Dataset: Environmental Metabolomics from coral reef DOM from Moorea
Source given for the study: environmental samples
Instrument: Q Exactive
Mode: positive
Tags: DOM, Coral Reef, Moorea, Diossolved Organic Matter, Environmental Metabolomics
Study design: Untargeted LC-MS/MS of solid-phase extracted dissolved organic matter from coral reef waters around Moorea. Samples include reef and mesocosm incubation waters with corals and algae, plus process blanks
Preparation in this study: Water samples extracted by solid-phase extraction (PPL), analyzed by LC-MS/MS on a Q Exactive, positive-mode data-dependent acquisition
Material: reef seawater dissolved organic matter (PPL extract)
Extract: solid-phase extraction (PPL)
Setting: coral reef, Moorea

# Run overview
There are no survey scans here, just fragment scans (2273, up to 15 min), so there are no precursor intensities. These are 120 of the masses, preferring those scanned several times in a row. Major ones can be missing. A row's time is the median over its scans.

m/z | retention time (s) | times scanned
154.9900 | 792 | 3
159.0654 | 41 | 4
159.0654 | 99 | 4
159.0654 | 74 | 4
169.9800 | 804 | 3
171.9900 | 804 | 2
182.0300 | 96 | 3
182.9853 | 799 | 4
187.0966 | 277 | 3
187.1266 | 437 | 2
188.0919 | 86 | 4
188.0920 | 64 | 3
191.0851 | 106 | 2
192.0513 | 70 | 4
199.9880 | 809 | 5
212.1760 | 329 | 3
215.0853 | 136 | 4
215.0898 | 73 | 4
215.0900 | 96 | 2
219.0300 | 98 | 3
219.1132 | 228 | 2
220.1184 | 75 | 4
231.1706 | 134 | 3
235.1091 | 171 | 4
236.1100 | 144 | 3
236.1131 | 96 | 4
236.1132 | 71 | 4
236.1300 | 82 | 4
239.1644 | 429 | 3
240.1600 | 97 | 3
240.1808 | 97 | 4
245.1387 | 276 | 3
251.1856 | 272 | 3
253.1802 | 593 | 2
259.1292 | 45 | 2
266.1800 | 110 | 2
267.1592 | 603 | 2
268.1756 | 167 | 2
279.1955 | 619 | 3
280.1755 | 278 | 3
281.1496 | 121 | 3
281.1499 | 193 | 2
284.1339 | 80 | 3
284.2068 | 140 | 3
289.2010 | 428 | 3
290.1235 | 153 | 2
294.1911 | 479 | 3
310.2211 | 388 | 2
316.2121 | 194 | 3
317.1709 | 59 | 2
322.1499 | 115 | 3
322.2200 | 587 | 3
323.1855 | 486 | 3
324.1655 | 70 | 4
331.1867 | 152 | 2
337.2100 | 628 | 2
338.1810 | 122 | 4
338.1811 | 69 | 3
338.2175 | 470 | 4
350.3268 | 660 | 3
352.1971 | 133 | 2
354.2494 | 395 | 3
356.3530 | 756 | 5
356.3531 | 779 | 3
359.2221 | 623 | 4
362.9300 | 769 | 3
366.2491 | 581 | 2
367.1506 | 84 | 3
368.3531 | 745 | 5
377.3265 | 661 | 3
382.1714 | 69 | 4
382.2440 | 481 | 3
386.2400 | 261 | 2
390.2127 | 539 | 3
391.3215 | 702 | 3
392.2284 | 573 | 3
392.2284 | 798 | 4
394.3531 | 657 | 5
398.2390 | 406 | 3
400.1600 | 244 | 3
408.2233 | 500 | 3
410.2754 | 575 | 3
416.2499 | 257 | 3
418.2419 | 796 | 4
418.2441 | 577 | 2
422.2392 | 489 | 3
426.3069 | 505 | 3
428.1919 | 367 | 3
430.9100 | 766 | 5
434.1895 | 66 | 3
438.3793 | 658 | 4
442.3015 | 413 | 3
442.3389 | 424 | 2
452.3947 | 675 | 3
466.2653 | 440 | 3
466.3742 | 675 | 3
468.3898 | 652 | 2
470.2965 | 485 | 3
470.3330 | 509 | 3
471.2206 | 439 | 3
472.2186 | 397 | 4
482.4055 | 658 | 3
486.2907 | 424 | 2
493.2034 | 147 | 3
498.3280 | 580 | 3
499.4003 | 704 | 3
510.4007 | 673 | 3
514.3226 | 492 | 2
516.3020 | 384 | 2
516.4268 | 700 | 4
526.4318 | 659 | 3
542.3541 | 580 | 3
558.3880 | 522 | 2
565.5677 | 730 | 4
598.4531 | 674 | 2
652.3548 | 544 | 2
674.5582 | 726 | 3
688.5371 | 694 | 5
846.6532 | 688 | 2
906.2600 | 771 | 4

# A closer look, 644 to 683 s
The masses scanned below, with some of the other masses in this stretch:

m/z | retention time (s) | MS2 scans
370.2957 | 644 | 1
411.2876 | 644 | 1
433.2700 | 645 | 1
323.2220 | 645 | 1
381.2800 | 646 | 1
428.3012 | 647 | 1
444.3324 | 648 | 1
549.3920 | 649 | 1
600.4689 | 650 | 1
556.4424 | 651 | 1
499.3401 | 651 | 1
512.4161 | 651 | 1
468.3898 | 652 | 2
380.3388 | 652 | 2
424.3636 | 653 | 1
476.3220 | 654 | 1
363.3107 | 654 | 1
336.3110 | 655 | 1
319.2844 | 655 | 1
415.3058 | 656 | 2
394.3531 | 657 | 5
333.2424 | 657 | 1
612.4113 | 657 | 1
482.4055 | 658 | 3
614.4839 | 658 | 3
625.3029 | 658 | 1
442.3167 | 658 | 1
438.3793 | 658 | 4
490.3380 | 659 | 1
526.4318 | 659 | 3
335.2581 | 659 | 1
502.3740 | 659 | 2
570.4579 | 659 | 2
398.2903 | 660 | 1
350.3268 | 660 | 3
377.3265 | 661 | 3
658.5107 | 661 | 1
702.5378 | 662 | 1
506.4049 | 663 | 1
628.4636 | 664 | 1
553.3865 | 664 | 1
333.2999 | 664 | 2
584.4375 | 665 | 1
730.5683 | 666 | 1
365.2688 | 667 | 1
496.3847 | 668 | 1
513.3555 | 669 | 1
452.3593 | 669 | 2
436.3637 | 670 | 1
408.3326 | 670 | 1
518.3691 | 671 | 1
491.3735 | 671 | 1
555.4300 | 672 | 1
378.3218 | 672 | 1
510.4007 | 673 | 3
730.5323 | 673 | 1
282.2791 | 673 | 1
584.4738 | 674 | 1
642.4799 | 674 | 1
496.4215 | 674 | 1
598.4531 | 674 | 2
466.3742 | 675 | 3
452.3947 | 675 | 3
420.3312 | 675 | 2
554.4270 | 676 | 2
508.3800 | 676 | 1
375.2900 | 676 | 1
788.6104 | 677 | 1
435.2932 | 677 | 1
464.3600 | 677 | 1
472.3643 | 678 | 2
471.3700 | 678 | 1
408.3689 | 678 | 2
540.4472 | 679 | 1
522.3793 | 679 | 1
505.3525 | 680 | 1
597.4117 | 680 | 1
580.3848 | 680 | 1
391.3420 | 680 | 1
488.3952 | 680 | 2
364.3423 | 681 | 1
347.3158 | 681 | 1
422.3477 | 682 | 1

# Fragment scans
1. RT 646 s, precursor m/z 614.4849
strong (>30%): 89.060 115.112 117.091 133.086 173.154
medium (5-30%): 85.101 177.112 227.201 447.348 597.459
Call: Ion C31H68NO10+, likely [M+NH4]+ of C31H64O10; structure open. Likely class: Organooxygen compounds.
Possible structures for C31H64O10 [M+NH4]+ (probability):
CCCCOCC(C)OCC(C)OCC(C)OCC(C)OCC(C)OCC(C)OCC(C)OCC(C)OCC(C)O: 43%
CCCCOC(C)COC(C)COC(C)COC(C)COC(C)COC(C)COC(C)COC(C)COC(C)CO: 14%
none of these: 43%
Peaks:
85.101 C6H13+
89.060 C4H9O2+
115.112 C7H15O+
117.091 C6H13O2+
133.086 C6H13O3+
173.154 C10H21O2+
177.112 C8H17O4+
227.201 C14H27O2+
597.459 C31H65O10+ (loss of NH3)

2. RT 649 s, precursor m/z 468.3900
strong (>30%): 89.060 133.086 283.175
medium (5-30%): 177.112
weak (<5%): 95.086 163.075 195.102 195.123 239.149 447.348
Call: Ion C24H54NO7+, likely [M+NH4]+ of C24H50O7; structure open. Likely class: Organooxygen compounds.
Possible structures for C24H50O7 [M+NH4]+ (probability):
Hexaethylene glycol monododecyl ether, CCCCCCCCCCCCOCCOCCOCCOCCOCCOCCO: 38%
CCCCCCCCCCC(C)OCCOCCOCCOCCOCCOCCO (in silico): 5%
none of these: 57%
Peaks:
195.123 C8H19O5+
239.149 C10H23O6+
283.175 C12H27O7+ (loss of C12H27N)

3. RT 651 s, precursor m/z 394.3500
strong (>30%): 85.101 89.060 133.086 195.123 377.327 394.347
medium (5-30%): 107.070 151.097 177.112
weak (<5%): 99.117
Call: By mass alone: 151.097 C6H15O4+, 133.086 C6H13O3+, 107.070 C4H11O3+, 89.060 C4H9O2+, 85.101 C6H13+.

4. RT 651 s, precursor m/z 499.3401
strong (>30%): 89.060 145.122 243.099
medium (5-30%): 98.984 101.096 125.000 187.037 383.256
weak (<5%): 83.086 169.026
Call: Ion C24H52O8P+, likely [M+H]+ of C24H51O8P; structure open.
Peaks:
89.060 C4H9O2+
98.984 H4O4P+
101.096 C6H13O+
125.000 C2H6O4P+
145.122 C8H17O2+
187.037 C4H12O6P+
243.099 C8H20O6P+
383.256 C18H40O6P+ (loss of C6H12O2)

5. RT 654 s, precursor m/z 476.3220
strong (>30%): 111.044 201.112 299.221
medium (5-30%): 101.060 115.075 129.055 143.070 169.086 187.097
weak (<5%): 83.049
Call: Ion C24H46NO8+, likely [M+NH4]+ of C24H42O8; structure open.
Peaks:
83.049 C5H7O+
101.060 C5H9O2+
111.044 C6H7O2+
115.075 C6H11O2+
129.055 C6H9O3+
143.070 C7H11O3+
169.086 C9H13O3+
187.097 C9H15O4+
201.112 C10H17O4+
299.221 C17H31O4+ (loss of C7H15NO4)

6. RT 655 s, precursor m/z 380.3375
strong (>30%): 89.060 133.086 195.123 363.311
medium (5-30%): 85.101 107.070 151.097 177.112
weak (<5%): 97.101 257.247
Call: Precursor loses NH3 to 363.311. By mass alone: 151.097 C6H15O4+, 133.086 C6H13O3+, 107.070 C4H11O3+, 89.060 C4H9O2+, 85.101 C6H13+.

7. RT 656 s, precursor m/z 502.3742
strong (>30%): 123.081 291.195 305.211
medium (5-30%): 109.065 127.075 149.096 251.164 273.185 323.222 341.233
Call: Ion C27H52NO7+, likely [M+NH4]+ of C27H48O7; structure open.
Peaks:
109.065 C7H9O+
123.081 C8H11O+
127.075 C7H11O2+
149.096 C10H13O+
251.164 C15H23O3+
273.185 C18H25O2+
341.233 C19H33O5+ (loss of C8H19NO2)

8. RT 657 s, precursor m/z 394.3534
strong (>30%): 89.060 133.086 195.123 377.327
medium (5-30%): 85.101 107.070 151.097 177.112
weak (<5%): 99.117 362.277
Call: Precursor loses NH3 to 377.327. By mass alone: 151.097 C6H15O4+, 133.086 C6H13O3+, 107.070 C4H11O3+, 89.060 C4H9O2+, 85.101 C6H13+.

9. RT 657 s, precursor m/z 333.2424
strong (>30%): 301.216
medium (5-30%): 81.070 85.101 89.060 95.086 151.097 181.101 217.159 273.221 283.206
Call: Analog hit: Prostaglandin A1 | CCCCCC(O)C=CC1C=CC(=O)C1CCCCCCC(=O)O | [M+H-H2O]+ | delta +14.0157 | +CH2. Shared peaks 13, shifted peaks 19. That gives C21H33O3+. The scaffold is a hypothesis.
Peaks:
81.070 C6H9+
95.086 C7H11+
217.159 C15H21O+ (loss of C6H12O2)
273.221 C19H29O+ (loss of C2H4O2)
283.206 C20H27O+
301.216 C20H29O2+ (loss of CH4O)

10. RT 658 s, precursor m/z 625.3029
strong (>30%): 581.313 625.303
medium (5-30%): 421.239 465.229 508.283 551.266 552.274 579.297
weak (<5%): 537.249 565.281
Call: Ion C36H41N4O6+, likely [M+H]+ of C36H40N4O6; structure open. Likely class: Tetrapyrroles and derivatives.
Possible structures for C36H40N4O6 [M+H]+ (probability):
C=Cc1c(C)c2cc3nc(c(CC(=O)OC)c4nc(cc5[nH]c(cc1[nH]2)c(C)c5CC)C(C)=C4C(=O)O)C(CCC(=O)OC)C3C: 22%
none of these: 78%
Peaks:
537.249 C32H33N4O4+ (loss of C4H8O2)
551.266 C33H35N4O4+ (loss of C3H6O2)
565.281 C34H37N4O4+ (loss of C2H4O2)
579.297 C35H39N4O4+ (loss of CH2O2)
581.313 C35H41N4O4+ (loss of CO2)
625.303 C36H41N4O6+ precursor

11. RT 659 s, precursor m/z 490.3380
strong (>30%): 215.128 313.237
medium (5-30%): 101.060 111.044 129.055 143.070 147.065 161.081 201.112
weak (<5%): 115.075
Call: Ion C25H48NO8+, likely [M+NH4]+ of C25H44O8; structure open.
Peaks:
101.060 C5H9O2+
111.044 C6H7O2+
115.075 C6H11O2+
129.055 C6H9O3+
143.070 C7H11O3+
147.065 C6H11O4+
161.081 C7H13O4+
201.112 C10H17O4+
215.128 C11H19O4+
313.237 C18H33O4+ (loss of C7H15NO4)

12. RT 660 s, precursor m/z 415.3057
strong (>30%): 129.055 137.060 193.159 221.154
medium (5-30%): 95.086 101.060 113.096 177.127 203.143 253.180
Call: Ion C23H43O6+, likely [M+H]+ of C23H42O6; structure open.
Peaks:
95.086 C7H11+
101.060 C5H9O2+
113.096 C7H13O+
129.055 C6H9O3+
137.060 C8H9O2+
177.127 C12H17O+
193.159 C13H21O+
203.143 C14H19O+
221.154 C14H21O2+
253.180 C15H25O3+ (loss of C8H18O3)

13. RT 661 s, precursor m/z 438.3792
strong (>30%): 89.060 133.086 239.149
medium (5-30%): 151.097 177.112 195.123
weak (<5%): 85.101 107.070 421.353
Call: Ion C23H52NO6+, likely [M+NH4]+ of C23H48O6; structure open. Likely class: Organooxygen compounds.
Possible structures for C23H48O6 [M+NH4]+ (probability):
2-[2-[2-[2-(2-tridecoxyethoxy)ethoxy]ethoxy]ethoxy]ethanol, CCCCCCCCCCCCCOCCOCCOCCOCCOCCO: 20%
CCCCCCCCCCCC(C)OCCOCCOCCOCCOCCO (in silico): 11%
none of these: 69%
Peaks:
151.097 C6H15O4+
195.123 C8H19O5+
239.149 C10H23O6+ (loss of C13H29N)

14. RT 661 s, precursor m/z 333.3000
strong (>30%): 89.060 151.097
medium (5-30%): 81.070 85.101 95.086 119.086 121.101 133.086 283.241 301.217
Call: [M+H]+ of C19H40O4; a weak lead is 2-[2-(2-tridecoxyethoxy)ethoxy]ethanol, CCCCCCCCCCCCCOCCOCCOCCO or something close to it. Likely class: Organooxygen compounds.
Possible structures for C19H40O4 [M+H]+ (probability):
2-[2-(2-tridecoxyethoxy)ethoxy]ethanol, CCCCCCCCCCCCCOCCOCCOCCO: 18%
none of these: 82%
Peaks:
81.070 C6H9+
85.101 C6H13+
95.086 C7H11+
119.086 C9H11+
121.101 C9H13+
151.097 C6H15O4+ (loss of C13H26)

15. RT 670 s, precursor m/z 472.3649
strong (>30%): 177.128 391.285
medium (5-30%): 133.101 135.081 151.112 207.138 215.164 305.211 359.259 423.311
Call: Best ion formula, uncertain: C26H50NO6+.
Peaks:
133.101 C10H13+
135.081 C9H11O+
151.112 C10H15O+
177.128 C12H17O+
207.138 C13H19O2+
215.164 C12H23O3+
359.259 C23H35O3+
391.285 C24H39O4+
423.311 C25H43O5+

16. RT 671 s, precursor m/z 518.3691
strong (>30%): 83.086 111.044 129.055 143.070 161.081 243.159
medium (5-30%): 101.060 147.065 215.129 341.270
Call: Best ion formula, uncertain: C27H52NO8+.
Peaks:
83.086 C6H11+
101.060 C5H9O2+
111.044 C6H7O2+
129.055 C6H9O3+
143.070 C7H11O3+
147.065 C6H11O4+
161.081 C7H13O4+
215.129 C11H19O4+
243.159 C13H23O4+

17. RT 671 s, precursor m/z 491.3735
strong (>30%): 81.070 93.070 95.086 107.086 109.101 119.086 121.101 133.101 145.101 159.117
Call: Ion formula C30H51O5+; adduct and structure open.
Peaks:
81.070 C6H9+
93.070 C7H9+
95.086 C7H11+
107.086 C8H11+
109.101 C8H13+
119.086 C9H11+
121.101 C9H13+
133.101 C10H13+
145.101 C11H13+
159.117 C12H15+

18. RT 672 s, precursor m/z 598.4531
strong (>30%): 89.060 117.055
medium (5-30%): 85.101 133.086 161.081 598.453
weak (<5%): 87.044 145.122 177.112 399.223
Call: [M+NH4]+ of C30H60O10; a weak lead is CCCCCCCCCCCCCOCCOCCOCCOCCOCCOCCOCCOCC(=O)OC or something close to it. Likely class: Carboxylic acids and derivatives.
Peaks:
85.101 C6H13+
89.060 C4H9O2+
117.055 C5H9O3+
133.086 C6H13O3+
161.081 C7H13O4+
177.112 C8H17O4+
399.223 C17H35O10+ (loss of C13H29N)
598.453 C30H64NO10+ precursor

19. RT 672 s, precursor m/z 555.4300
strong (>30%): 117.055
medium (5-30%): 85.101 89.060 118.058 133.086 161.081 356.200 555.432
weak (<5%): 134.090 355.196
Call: Ion C28H60NO9+, likely [M+NH4]+ of C28H56O9; structure open. Likely class: Carboxylic acids and derivatives. What was isolated is the M+1 isotope of that ion.

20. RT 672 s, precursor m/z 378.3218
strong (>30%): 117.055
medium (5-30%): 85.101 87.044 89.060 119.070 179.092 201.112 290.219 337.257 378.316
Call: [M+NH4]+ of C20H40O5; a weak lead is methyl 2-[2-(2-tridecoxyethoxy)ethoxy]acetate, CCCCCCCCCCCCCOCCOCCOCC(=O)OC or something close to it. Likely class: Carboxylic acids and derivatives.
Possible structures for C20H40O5 [M+NH4]+ (probability):
methyl 2-[2-(2-tridecoxyethoxy)ethoxy]acetate, CCCCCCCCCCCCCOCCOCCOCC(=O)OC: 40%
none of these: 60%
Peaks:
85.101 C6H13+
87.044 C4H7O2+
117.055 C5H9O3+
119.070 C5H11O3+
179.092 C7H15O5+ (loss of C13H29N)
201.112 C10H17O4+

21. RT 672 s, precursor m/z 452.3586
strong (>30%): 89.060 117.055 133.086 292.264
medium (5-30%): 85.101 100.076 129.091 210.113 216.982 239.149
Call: Ion formula C23H50NO7+; adduct and structure open.
Peaks:
85.101 C6H13+
89.060 C4H9O2+
117.055 C5H9O3+
129.091 C7H13O2+
133.086 C6H13O3+
210.113 C11H16NO3+
239.149 C10H23O6+

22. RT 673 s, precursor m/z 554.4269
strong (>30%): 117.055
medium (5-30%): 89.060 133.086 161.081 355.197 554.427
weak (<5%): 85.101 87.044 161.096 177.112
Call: [M+NH4]+ of C28H56O9; a weak lead is CCCCCCCCCCCCCOCCOCCOCCOCCOCCOCCOCC(=O)OC or something close to it.
Peaks:
85.101 C6H13+
89.060 C4H9O2+
117.055 C5H9O3+
133.086 C6H13O3+
161.081 C7H13O4+
177.112 C8H17O4+
355.197 C15H31O9+ (loss of C13H29N)
554.427 C28H60NO9+ precursor

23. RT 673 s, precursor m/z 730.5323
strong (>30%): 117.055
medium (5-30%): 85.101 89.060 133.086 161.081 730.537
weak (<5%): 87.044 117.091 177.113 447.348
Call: [M+NH4]+ of C36H72O13; a weak lead is CCCCCCCCCCCCCOCCOCCOCCOCCOCCOCCOCCOCCOCCOCCOCC(=O)OC or something close to it. Likely class: Carboxylic acids and derivatives.
Peaks:
85.101 C6H13+
89.060 C4H9O2+
117.055 C5H9O3+
117.091 C6H13O2+
133.086 C6H13O3+
161.081 C7H13O4+
730.537 C36H76NO13+ precursor

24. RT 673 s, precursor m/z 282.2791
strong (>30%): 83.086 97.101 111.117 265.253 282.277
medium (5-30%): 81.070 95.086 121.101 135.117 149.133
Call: Tentatively the lipid FA 18:1 amide (C18H35NO, [M+H]+).
Peaks:
81.070 C6H9+
83.086 C6H11+ (loss of C12H25NO)
95.086 C7H11+ (loss of C11H25NO)
97.101 C7H13+ (loss of C11H23NO)
111.117 C8H15+ (loss of C10H21NO)
121.101 C9H13+
135.117 C10H15+
149.133 C11H17+
265.253 C18H33O+ (loss of NH3)
282.277 C18H36NO+ precursor

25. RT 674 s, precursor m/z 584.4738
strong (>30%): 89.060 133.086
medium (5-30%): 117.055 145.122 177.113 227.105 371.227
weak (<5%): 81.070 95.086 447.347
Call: [M+NH4]+ of C30H62O9; a weak lead is CCCCCCCCCCCCCCOCCOCCOCCOCCOCCOCCOCCOCCO or something close to it.
Peaks:
89.060 C4H9O2+
95.086 C7H11+
117.055 C5H9O3+
133.086 C6H13O3+
145.122 C8H17O2+
177.113 C8H17O4+

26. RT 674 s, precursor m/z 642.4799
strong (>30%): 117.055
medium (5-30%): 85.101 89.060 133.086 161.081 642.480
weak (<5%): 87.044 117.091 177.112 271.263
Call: [M+NH4]+ of C32H64O11; a weak lead is CCCCCCCCCCCCCOCCOCCOCCOCCOCCOCCOCCOCCOCC(=O)OC or something close to it. Likely class: Carboxylic acids and derivatives.
Peaks:
85.101 C6H13+
89.060 C4H9O2+
117.055 C5H9O3+
133.086 C6H13O3+
161.081 C7H13O4+
642.480 C32H68NO11+ precursor

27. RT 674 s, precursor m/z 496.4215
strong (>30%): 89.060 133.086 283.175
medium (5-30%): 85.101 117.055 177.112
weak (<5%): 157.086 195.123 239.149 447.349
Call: Ion C26H58NO7+, likely [M+NH4]+ of C26H54O7; structure open. Likely class: Organooxygen compounds.
Peaks:
85.101 C6H13+
117.055 C5H9O3+
195.123 C8H19O5+
239.149 C10H23O6+
283.175 C12H27O7+

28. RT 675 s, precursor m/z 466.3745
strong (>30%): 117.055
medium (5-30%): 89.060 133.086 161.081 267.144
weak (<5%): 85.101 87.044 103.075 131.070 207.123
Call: [M+NH4]+ of C24H48O7; a weak lead is CCCCCCCCCCCCCOCCOCCOCCOCCOCC(=O)OC or something close to it. Likely class: Carboxylic acids and derivatives.
Peaks:
85.101 C6H13+
117.055 C5H9O3+
161.081 C7H13O4+
267.144 C11H23O7+ (loss of C13H29N)

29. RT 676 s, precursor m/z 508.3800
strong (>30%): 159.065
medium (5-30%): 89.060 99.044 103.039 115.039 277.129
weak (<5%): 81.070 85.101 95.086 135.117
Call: By mass alone: 159.065 C7H11O4+, 115.039 C5H7O3+, 103.039 C4H7O3+, 99.044 C5H7O2+, 89.060 C4H9O2+.

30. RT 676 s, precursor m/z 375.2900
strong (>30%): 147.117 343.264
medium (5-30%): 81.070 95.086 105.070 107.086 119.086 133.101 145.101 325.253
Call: Ion formula C24H39O3+; adduct and structure open.
Peaks:
81.070 C6H9+
95.086 C7H11+
105.070 C8H9+
107.086 C8H11+
119.086 C9H11+
133.101 C10H13+
145.101 C11H13+
147.117 C11H15+
325.253 C23H33O+
343.264 C23H35O2+ (loss of CH4O)

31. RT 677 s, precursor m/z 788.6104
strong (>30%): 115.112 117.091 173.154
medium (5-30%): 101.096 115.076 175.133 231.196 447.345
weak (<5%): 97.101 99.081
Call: Ion C40H86NO13+, likely [M+NH4]+ of C40H82O13; structure open. Likely class: Organooxygen compounds.
Possible structures for C40H82O13 [M+NH4]+ (probability):
CCCCOCC(C)OCC(C)OCC(C)OCC(C)OCC(C)OCC(C)OCC(C)OCC(C)OCC(C)OCC(C)OCC(C)OCC(C)O: 49%
CCCCOC(C)COC(C)COC(C)COC(C)COC(C)COC(C)COC(C)COC(C)COC(C)COC(C)COC(C)COC(C)CO: 15%
none of these: 36%
Peaks:
101.096 C6H13O+
115.076 C6H11O2+
115.112 C7H15O+
117.091 C6H13O2+
173.154 C10H21O2+
175.133 C9H19O3+
231.196 C13H27O3+

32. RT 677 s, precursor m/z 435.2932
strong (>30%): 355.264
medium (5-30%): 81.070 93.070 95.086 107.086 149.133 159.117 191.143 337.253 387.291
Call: Level 4: C26H43O3S+.
Peaks:
81.070 C6H9+
93.070 C7H9+
95.086 C7H11+
107.086 C8H11+
149.133 C11H17+
159.117 C12H15+
191.143 C13H19O+
337.253 C24H33O+
355.264 C24H35O2+
387.291 C25H39O3+ (loss of CH4S)

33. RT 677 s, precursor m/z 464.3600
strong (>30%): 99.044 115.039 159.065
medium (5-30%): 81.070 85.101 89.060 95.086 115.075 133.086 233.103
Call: Ion C24H50NO7+, likely [M+NH4]+ of C24H46O7; structure open.
Peaks:
81.070 C6H9+
85.101 C6H13+
95.086 C7H11+
99.044 C5H7O2+
115.039 C5H7O3+
115.075 C6H11O2+
159.065 C7H11O4+
233.103 C10H17O6+

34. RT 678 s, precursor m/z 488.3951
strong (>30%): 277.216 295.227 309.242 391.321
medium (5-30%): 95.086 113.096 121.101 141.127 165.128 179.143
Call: Best ion formula, uncertain: C27H54NO6+. This ion alone may not settle the call.
Peaks:
95.086 C7H11+
113.096 C7H13O+
121.101 C9H13+
141.127 C9H17O+
165.128 C11H17O+
179.143 C12H19O+
391.321 C25H43O3+

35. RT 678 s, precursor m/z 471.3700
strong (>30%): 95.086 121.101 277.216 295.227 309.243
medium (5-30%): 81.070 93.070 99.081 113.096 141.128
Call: By mass alone: 141.128 C9H17O+, 121.101 C9H13+, 113.096 C7H13O+, 99.081 C6H11O+, 95.086 C7H11+, 93.070 C7H9+, 81.070 C6H9+. Candidate ion formulas, none certain: C27H51O6+ 0.16.

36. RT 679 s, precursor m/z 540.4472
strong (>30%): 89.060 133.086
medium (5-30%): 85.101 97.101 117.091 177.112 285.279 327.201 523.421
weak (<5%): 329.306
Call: [M+NH4]+ of C28H58O8; a weak lead is CCCCCCCCCCCCCCOCCOCCOCCOCCOCCOCCOCCO or something close to it. Likely class: Organooxygen compounds.
Peaks:
85.101 C6H13+
97.101 C7H13+
117.091 C6H13O2+
285.279 C18H37O2+
327.201 C14H31O8+
523.421 C28H59O8+ (loss of NH3)

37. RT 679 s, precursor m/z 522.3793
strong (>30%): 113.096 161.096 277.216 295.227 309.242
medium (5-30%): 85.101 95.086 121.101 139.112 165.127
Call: Ion formula C30H52NO6+; adduct and structure open.
Peaks:
85.101 C6H13+
95.086 C7H11+
113.096 C7H13O+
121.101 C9H13+
139.112 C9H15O+
161.096 C11H13O+
165.127 C11H17O+
277.216 C18H29O2+
295.227 C18H31O3+
309.242 C19H33O3+

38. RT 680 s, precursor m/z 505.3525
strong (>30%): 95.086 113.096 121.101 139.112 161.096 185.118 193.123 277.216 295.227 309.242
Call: Ion formula C30H49O6+; adduct and structure open.
Peaks:
95.086 C7H11+
113.096 C7H13O+
121.101 C9H13+
139.112 C9H15O+
161.096 C11H13O+
185.118 C10H17O3+
193.123 C12H17O2+
277.216 C18H29O2+
295.227 C18H31O3+
309.242 C19H33O3+ (loss of C11H16O3)

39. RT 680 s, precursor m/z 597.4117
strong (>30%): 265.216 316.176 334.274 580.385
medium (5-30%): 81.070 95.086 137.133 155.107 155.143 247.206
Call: Ion C32H57N2O8+, likely [M+NH4]+ of C32H53NO8; structure open.
Peaks:
81.070 C6H9+
95.086 C7H11+
137.133 C10H17+
155.107 C9H15O2+
155.143 C10H19O+
247.206 C17H27O+
265.216 C17H29O2+
316.176 C15H26NO6+
334.274 C21H36NO2+
580.385 C32H54NO8+ (loss of NH3)

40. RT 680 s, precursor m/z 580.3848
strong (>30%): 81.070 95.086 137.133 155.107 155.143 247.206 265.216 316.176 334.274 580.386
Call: Elutes with scan 39, and together they fit one molecule, C32H53NO8, as [M+NH4]+ there and [M+H]+ here. That would make the ion C32H54NO8+.
Peaks:
81.070 C6H9+
95.086 C7H11+
137.133 C10H17+
155.107 C9H15O2+
155.143 C10H19O+
247.206 C17H27O+
265.216 C17H29O2+
316.176 C15H26NO6+
334.274 C21H36NO2+
580.386 C32H54NO8+ precursor

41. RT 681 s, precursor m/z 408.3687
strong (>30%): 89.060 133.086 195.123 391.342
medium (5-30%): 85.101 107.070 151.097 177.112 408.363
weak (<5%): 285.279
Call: [M+NH4]+ of C22H46O5; a weak lead is 2-[2-[2-(2-tetradecoxyethoxy)ethoxy]ethoxy]ethanol, CCCCCCCCCCCCCCOCCOCCOCCOCCO or something close to it.
Peaks:
85.101 C6H13+
107.070 C4H11O3+
151.097 C6H15O4+
195.123 C8H19O5+
391.342 C22H47O5+ (loss of NH3)

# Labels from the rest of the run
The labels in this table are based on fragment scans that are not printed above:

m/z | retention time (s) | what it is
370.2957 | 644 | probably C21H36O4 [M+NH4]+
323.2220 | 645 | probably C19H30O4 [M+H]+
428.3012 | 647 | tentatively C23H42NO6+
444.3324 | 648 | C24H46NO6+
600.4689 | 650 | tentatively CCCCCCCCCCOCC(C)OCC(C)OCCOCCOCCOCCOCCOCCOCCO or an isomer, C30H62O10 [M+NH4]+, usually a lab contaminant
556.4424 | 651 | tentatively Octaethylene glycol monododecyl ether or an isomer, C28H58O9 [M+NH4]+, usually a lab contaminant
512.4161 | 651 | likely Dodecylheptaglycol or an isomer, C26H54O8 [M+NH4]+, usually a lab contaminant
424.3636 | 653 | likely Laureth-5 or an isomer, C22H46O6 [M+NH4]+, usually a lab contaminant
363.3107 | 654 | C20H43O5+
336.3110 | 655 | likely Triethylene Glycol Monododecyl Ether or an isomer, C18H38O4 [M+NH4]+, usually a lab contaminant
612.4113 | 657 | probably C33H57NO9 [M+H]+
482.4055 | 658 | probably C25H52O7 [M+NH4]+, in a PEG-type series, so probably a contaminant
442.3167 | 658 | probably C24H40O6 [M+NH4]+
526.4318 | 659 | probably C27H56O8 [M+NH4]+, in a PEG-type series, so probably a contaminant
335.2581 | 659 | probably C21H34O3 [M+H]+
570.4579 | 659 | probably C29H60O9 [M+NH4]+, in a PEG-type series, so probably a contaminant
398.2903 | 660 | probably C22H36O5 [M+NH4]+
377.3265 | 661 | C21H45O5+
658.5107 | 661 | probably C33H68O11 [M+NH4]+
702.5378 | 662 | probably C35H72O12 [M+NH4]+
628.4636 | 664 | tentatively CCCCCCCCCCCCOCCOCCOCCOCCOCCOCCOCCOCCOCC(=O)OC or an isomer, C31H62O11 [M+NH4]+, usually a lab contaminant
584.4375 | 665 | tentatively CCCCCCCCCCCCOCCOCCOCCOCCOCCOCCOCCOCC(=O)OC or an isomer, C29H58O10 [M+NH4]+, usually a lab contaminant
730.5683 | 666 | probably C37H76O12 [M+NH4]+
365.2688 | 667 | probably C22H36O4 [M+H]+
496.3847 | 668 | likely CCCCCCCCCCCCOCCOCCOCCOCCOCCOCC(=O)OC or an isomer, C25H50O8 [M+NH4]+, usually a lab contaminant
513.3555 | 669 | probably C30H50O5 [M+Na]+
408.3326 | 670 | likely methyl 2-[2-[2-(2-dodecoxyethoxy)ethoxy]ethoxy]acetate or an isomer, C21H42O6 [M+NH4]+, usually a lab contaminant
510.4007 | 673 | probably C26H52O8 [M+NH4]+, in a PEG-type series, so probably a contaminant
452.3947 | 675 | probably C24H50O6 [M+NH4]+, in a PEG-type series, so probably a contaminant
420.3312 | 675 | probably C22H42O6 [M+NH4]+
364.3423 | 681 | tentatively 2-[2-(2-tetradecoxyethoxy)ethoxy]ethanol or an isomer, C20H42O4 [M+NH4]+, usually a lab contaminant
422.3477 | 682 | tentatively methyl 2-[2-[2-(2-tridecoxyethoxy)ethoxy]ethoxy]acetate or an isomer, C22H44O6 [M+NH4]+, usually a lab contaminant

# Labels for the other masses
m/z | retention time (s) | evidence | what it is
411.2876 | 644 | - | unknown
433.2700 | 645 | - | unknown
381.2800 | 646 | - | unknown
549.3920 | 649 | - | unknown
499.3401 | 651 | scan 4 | probably C24H51O8P [M+H]+
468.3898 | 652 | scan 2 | probably C24H50O7 [M+NH4]+, in a PEG-type series, so probably a contaminant
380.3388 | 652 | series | likely an ethoxylated polymer, one of a series 44.026 Da apart in neutral mass
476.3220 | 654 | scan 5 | probably C24H42O8 [M+NH4]+
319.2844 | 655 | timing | probably [M+H]+ of the molecule that gives 336.3110 (likely Triethylene Glycol Monododecyl Ether or an isomer), usually a lab contaminant
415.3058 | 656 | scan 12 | probably C23H42O6 [M+H]+
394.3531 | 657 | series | likely an ethoxylated polymer, one of a series 44.026 Da apart in neutral mass
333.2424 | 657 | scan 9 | C21H33O3+
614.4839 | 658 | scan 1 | probably C31H64O10 [M+NH4]+
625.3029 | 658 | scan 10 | probably C36H40N4O6 [M+H]+
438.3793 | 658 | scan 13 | probably C23H48O6 [M+NH4]+, in a PEG-type series, so probably a contaminant
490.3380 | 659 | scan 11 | probably C25H44O8 [M+NH4]+
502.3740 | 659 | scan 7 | probably C27H48O7 [M+NH4]+
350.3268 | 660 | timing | probably [M+NH4]+ of the molecule that gives 333.2999 (tentatively 2-[2-(2-tridecoxyethoxy)ethoxy]ethanol or an isomer), usually a lab contaminant
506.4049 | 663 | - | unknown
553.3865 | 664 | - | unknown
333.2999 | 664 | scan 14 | tentatively 2-[2-(2-tridecoxyethoxy)ethoxy]ethanol or an isomer, C19H40O4 [M+H]+, usually a lab contaminant
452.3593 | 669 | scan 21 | C23H50NO7+
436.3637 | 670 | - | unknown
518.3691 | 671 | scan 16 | tentatively C27H52NO8+
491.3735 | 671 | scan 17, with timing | probably [M+H]+ of the molecule that gives 513.3555 (C30H50O5)
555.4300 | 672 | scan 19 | perhaps an isotope peak of C28H60NO9+
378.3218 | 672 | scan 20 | tentatively methyl 2-[2-(2-tridecoxyethoxy)ethoxy]acetate or an isomer, C20H40O5 [M+NH4]+, usually a lab contaminant
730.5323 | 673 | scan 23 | tentatively CCCCCCCCCCCCCOCCOCCOCCOCCOCCOCCOCCOCCOCCOCCOCC(=O)OC or an isomer, C36H72O13 [M+NH4]+, usually a lab contaminant
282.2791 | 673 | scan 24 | tentatively FA 18:1 amide, C18H35NO [M+H]+, usually a lab contaminant
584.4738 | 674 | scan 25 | tentatively CCCCCCCCCCCCCCOCCOCCOCCOCCOCCOCCOCCOCCO or an isomer, C30H62O9 [M+NH4]+, usually a lab contaminant
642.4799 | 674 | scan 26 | tentatively CCCCCCCCCCCCCOCCOCCOCCOCCOCCOCCOCCOCCOCC(=O)OC or an isomer, C32H64O11 [M+NH4]+, usually a lab contaminant
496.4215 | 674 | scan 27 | probably C26H54O7 [M+NH4]+, in a PEG-type series, so probably a contaminant
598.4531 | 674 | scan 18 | tentatively CCCCCCCCCCCCCOCCOCCOCCOCCOCCOCCOCCOCC(=O)OC or an isomer, C30H60O10 [M+NH4]+, usually a lab contaminant
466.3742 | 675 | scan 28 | tentatively CCCCCCCCCCCCCOCCOCCOCCOCCOCC(=O)OC or an isomer, C24H48O7 [M+NH4]+, usually a lab contaminant
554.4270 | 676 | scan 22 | tentatively CCCCCCCCCCCCCOCCOCCOCCOCCOCCOCCOCC(=O)OC or an isomer, C28H56O9 [M+NH4]+, usually a lab contaminant
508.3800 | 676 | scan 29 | unknown
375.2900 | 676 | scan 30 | C24H39O3+
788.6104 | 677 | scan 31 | probably C40H82O13 [M+NH4]+
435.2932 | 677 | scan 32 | C26H43O3S+
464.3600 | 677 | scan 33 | probably C24H46O7 [M+NH4]+
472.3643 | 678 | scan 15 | tentatively C26H50NO6+
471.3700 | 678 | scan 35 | unknown
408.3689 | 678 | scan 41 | tentatively 2-[2-[2-(2-tetradecoxyethoxy)ethoxy]ethoxy]ethanol or an isomer, C22H46O5 [M+NH4]+, usually a lab contaminant
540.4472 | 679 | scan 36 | tentatively CCCCCCCCCCCCCCOCCOCCOCCOCCOCCOCCOCCO or an isomer, C28H58O8 [M+NH4]+, usually a lab contaminant
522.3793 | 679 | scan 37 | C30H52NO6+
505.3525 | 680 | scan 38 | C30H49O6+
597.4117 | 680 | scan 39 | probably C32H53NO8 [M+NH4]+
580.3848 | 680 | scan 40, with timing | probably [M+H]+ of the molecule that gives 597.4117 (C32H53NO8)
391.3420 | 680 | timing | probably [M+H]+ of the molecule that gives 408.3689 (C22H46O5), usually a lab contaminant
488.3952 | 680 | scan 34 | tentatively C27H54NO6+
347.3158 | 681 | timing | probably [M+H]+ of the molecule that gives 364.3423 (tentatively 2-[2-(2-tetradecoxyethoxy)ethoxy]ethanol or an isomer), usually a lab contaminant

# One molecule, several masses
- At 655 s, 2 masses probably come from one molecule, likely Triethylene Glycol Monododecyl Ether or an isomer (C18H38O4), usually a lab contaminant: 336.3110 [M+NH4]+ and 319.2844 [M+H]+.
- At 664 s, 2 masses probably come from one molecule, tentatively 2-[2-(2-tridecoxyethoxy)ethoxy]ethanol or an isomer (C19H40O4), usually a lab contaminant: 333.2999 [M+H]+ and 350.3268 [M+NH4]+.
- At 669 s, 2 masses probably come from one molecule, C30H50O5: 513.3555 [M+Na]+ and 491.3735 [M+H]+.
- At 678 s, 2 masses probably come from one molecule, tentatively 2-[2-[2-(2-tetradecoxyethoxy)ethoxy]ethoxy]ethanol or an isomer (C22H46O5), usually a lab contaminant: 408.3689 [M+NH4]+ and 391.3420 [M+H]+.
- At 680 s, 2 masses probably come from one molecule, C32H53NO8: 597.4117 [M+NH4]+ and 580.3848 [M+H]+.
- At 681 s, 2 masses probably come from one molecule, tentatively 2-[2-(2-tetradecoxyethoxy)ethoxy]ethanol or an isomer (C20H42O4), usually a lab contaminant: 364.3423 [M+NH4]+ and 347.3158 [M+H]+.